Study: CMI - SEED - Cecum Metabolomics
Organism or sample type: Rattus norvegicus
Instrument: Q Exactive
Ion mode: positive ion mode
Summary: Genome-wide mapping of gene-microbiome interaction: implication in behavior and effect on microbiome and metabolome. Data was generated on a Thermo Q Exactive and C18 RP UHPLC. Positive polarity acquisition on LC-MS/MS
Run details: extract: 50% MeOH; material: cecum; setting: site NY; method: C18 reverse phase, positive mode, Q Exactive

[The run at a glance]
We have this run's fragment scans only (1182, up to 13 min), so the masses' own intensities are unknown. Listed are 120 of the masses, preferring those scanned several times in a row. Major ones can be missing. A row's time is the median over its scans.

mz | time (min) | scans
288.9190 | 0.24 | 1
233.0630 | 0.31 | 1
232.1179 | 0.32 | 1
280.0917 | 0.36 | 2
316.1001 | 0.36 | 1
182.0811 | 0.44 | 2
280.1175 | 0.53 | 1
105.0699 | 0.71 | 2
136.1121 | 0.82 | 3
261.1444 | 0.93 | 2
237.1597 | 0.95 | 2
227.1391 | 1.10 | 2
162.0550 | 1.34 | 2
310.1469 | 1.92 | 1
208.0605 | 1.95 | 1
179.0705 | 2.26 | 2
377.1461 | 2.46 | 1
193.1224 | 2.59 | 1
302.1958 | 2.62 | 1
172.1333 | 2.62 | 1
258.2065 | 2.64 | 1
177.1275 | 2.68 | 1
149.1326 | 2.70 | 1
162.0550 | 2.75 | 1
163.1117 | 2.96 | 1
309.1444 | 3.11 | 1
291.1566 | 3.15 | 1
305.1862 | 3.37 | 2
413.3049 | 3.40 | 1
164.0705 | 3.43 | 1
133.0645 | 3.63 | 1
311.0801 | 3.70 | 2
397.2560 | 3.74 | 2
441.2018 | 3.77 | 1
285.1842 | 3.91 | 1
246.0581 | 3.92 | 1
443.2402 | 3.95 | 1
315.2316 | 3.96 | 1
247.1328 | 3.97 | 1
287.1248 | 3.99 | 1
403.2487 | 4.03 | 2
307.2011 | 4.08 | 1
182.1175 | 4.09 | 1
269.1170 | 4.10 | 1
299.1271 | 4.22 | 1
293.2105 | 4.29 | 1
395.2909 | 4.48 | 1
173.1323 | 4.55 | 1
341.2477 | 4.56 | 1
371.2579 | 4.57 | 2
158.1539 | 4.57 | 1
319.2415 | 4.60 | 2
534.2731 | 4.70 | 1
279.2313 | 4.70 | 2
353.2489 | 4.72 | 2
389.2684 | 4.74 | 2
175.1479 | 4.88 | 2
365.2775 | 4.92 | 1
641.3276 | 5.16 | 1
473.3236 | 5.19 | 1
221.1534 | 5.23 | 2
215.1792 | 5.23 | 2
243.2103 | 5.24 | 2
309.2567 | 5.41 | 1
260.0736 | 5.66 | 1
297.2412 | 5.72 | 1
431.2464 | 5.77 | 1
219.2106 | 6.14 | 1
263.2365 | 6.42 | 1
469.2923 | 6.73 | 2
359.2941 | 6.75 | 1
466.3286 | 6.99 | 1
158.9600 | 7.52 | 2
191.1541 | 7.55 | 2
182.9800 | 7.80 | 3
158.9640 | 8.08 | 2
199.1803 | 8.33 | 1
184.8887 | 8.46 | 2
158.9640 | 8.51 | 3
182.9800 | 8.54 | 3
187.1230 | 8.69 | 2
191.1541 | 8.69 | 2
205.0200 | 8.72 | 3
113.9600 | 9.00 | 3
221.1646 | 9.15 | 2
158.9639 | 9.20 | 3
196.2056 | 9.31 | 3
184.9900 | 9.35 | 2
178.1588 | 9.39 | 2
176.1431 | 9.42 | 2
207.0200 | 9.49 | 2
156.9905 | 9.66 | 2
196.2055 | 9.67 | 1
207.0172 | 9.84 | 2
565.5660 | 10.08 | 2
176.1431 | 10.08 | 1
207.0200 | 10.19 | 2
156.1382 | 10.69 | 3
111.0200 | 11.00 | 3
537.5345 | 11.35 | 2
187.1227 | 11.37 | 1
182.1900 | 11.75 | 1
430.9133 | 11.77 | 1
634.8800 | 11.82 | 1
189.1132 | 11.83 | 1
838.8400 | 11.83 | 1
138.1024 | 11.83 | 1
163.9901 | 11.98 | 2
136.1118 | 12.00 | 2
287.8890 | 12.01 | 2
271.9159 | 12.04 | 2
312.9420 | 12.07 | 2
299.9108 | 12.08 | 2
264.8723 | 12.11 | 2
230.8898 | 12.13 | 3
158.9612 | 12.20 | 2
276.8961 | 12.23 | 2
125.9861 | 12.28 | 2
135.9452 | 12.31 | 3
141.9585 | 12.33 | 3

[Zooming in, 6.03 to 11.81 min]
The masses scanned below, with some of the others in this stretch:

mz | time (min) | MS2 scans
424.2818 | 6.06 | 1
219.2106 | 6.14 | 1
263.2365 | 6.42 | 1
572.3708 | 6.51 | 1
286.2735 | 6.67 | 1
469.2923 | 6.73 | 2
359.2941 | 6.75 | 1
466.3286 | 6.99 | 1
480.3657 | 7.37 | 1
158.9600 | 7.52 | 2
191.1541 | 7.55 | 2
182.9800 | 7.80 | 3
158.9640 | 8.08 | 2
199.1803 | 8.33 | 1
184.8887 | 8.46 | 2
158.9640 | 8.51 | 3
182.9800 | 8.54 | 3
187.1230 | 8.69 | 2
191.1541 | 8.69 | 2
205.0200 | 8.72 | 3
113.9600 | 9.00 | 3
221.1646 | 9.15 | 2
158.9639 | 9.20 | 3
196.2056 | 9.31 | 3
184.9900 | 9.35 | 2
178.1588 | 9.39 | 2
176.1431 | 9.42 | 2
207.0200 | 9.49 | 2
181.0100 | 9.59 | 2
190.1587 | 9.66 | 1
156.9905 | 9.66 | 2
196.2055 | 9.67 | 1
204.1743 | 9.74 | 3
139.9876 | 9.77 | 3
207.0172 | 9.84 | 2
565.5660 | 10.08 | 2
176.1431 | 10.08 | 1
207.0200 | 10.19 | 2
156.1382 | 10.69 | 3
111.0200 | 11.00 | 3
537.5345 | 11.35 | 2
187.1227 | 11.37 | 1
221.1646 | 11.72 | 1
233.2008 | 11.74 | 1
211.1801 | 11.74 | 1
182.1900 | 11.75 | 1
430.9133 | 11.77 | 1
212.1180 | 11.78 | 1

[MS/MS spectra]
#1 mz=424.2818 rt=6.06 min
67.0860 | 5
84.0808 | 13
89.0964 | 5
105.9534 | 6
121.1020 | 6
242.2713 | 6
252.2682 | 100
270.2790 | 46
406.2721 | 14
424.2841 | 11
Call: C20H43NO6P+; most likely C20H42NO6P as [M+H]+. No structure assigned. (p = 0.88). Class: Glycerophospholipids.
Fragment ions: 84.0808 = C5H10N+ | 89.0964 = C5H13O+ | 121.1020 = C9H13+ | 252.2682 = C17H34N+ | 270.2790 = C17H36NO+ | 406.2721 = C20H41NO5P+ (H2O lost) | 424.2841 = C20H43NO6P+ (precursor)

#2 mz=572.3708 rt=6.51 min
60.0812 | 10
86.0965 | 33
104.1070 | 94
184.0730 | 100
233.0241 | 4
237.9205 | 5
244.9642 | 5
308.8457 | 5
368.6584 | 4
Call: LPC 22:4, C30H54NO7P, [M+H]+; lysophosphatidylcholine by its class-specific fragments.
Fragment ions: 60.0812 = C3H10N+ | 86.0965 = C5H12N+ | 104.1070 = C5H14NO+ | 184.0730 = C5H15NO4P+

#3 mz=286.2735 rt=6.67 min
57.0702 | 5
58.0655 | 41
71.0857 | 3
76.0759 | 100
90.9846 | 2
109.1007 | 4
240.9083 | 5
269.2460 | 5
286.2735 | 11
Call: [M+H]+ of C17H35NO2; a weak lead is N-(2-hydroxypropyl)tetradecanamide, CCCCCCCCCCCCCC(=O)NCC(C)O or something close to it. (p = 0.58). Class: Fatty Acyls.
Fragment ions: 57.0702 = C4H9+ | 58.0655 = C3H8N+ | 76.0759 = C3H10NO+ | 286.2735 = C17H36NO2+ (precursor)

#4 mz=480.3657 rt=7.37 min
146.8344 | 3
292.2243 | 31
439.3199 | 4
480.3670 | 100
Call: Ion formula C26H51NNaO5+; adduct and structure open. (p = 0.90).
Fragment ions: 292.2243 = C16H31NNaO2+ | 480.3670 = C26H51NNaO5+ (precursor)

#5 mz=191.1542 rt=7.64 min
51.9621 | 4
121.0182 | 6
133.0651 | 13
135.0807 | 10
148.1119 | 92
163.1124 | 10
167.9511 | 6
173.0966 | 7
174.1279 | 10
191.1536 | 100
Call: C12H19N2+; most likely C12H18N2 as [M+H]+. No structure assigned. A better scan would help confirm this. (p = 0.86).
Fragment ions: 148.1119 = C10H14N+ (C2H5N lost) | 174.1279 = C12H16N+ (NH3 lost) | 191.1536 = C12H19N2+ (precursor)

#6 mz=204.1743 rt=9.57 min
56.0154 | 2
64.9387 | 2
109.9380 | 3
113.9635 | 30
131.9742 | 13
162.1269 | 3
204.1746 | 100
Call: Best ion formula, uncertain: C14H22N+. A better scan would help confirm this.

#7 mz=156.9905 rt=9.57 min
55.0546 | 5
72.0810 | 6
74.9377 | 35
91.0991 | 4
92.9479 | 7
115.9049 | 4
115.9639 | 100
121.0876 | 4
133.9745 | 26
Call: Reads as inorganic or metal-containing ion. (p = 0.80)

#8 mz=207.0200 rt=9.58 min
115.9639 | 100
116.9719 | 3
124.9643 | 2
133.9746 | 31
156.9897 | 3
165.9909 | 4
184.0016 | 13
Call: Reads as inorganic or metal-containing ion. A better scan would help confirm this. (p = 0.78)

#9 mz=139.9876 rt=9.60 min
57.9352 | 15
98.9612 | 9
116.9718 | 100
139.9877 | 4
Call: Reads as inorganic or metal-containing ion. (p = 0.80)

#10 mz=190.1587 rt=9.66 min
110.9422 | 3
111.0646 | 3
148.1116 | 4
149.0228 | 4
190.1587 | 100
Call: Ion formula C13H20N+; adduct and structure open. A better scan would help confirm this.

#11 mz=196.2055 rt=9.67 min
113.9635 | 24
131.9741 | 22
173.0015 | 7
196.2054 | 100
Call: Reads as inorganic or metal-containing ion. A better scan would help confirm this. (p = 0.78)

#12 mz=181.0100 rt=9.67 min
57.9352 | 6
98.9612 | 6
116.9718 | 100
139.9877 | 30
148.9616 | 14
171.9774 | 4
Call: Reads as inorganic or metal-containing ion. (p = 0.80)

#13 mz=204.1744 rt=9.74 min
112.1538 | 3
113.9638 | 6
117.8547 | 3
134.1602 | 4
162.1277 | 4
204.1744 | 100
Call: Best ion formula, uncertain: C14H22N+.

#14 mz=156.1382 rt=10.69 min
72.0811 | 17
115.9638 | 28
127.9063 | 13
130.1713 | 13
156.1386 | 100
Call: C9H18NO+; most likely C9H17NO as [M+H]+. No structure assigned.

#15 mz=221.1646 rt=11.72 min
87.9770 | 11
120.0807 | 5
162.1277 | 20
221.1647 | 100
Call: Ion formula C13H21N2O+; adduct and structure open. (p = 0.96).
Fragment ions: 120.0807 = C8H10N+ | 162.1277 = C11H16N+ (C2H5NO lost) | 221.1647 = C13H21N2O+ (precursor)

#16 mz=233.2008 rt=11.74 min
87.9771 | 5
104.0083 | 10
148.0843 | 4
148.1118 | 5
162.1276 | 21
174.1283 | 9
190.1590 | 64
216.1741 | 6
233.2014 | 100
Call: C15H25N2+; most likely C15H24N2 as [M+H]+. No structure assigned. (p = 0.88).
Fragment ions: 148.1118 = C10H14N+ (C5H11N lost) | 162.1276 = C11H16N+ (C4H9N lost) | 174.1283 = C12H16N+ (C3H9N lost) | 190.1590 = C13H20N+ (C2H5N lost) | 216.1741 = C15H22N+ (NH3 lost) | 233.2014 = C15H25N2+ (precursor)

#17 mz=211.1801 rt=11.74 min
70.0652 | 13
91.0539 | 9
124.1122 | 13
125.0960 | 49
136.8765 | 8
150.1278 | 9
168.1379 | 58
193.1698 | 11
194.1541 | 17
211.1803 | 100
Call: C12H23N2O+; most likely C12H22N2O as [M+H]+. No structure assigned. (p = 0.72).
Fragment ions: 70.0652 = C4H8N+ | 91.0539 = C7H7+ | 124.1122 = C8H14N+ (C4H9NO lost) | 125.0960 = C8H13O+ (C4H10N2 lost) | 150.1278 = C10H16N+ (C2H7NO lost) | 168.1379 = C10H18NO+ (C2H5N lost) | 193.1698 = C12H21N2+ (H2O lost) | 194.1541 = C12H20NO+ (NH3 lost) | 211.1803 = C12H23N2O+ (precursor)

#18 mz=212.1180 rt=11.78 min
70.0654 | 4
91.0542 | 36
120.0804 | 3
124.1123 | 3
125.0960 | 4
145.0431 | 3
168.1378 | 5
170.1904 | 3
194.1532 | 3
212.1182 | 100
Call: Candidate ion formulas, none certain: C13H14N3+ 0.81. Top candidate: [M+H]+ of C13H13N3. Under C13H14N3+: assigned product ions: 120.0804 C8H10N+, 91.0542 C7H7+, 70.0654 C4H8N+. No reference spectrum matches.

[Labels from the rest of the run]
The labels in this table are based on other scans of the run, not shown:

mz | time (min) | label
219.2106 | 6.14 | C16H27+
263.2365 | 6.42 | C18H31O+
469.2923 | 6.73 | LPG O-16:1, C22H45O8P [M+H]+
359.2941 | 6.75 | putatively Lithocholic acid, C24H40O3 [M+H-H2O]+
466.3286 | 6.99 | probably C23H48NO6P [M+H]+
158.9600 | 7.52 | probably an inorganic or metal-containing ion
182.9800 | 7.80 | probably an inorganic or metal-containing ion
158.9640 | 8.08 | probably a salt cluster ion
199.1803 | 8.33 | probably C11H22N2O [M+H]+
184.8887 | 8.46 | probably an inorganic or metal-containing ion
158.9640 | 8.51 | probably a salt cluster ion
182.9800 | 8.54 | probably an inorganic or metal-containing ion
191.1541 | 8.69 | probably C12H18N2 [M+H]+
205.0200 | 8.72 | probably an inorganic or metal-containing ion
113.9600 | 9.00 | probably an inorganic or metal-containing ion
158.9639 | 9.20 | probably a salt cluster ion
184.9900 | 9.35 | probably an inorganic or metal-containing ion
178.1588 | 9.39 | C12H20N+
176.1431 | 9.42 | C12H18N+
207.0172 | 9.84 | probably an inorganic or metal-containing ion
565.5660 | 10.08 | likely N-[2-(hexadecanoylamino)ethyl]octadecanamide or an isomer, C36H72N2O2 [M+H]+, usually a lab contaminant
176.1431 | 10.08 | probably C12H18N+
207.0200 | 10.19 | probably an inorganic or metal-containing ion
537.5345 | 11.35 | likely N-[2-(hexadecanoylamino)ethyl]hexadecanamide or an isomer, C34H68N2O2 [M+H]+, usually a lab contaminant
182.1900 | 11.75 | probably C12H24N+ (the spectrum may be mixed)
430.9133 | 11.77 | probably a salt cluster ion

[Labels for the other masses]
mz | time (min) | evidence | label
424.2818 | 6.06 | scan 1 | probably C20H42NO6P [M+H]+
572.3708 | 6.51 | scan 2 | LPC 22:4, C30H54NO7P [M+H]+
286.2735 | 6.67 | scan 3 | tentatively N-(2-hydroxypropyl)tetradecanamide or an isomer, C17H35NO2 [M+H]+, usually a lab contaminant
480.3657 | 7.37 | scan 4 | C26H51NNaO5+
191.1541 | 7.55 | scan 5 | probably C12H18N2 [M+H]+
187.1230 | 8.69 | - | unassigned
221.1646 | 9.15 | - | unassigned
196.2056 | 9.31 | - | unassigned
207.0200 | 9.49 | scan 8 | probably an inorganic or metal-containing ion
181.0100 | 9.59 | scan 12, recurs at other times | probably an inorganic or metal-containing ion (perhaps background, or a peak's tail)
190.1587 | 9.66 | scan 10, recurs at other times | probably C13H20N+ (perhaps background, or a peak's tail)
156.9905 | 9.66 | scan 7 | probably an inorganic or metal-containing ion
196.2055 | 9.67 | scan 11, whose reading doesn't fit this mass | unassigned
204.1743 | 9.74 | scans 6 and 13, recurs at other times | tentatively C14H22N+ (perhaps background, or a peak's tail)
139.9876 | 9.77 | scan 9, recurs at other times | probably an inorganic or metal-containing ion (perhaps background, or a peak's tail)
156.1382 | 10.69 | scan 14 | probably C9H17NO [M+H]+
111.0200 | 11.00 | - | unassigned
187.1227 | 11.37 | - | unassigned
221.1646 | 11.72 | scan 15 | C13H21N2O+
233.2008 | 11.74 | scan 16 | probably C15H24N2 [M+H]+
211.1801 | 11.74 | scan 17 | probably C12H22N2O [M+H]+
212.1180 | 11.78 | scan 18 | unassigned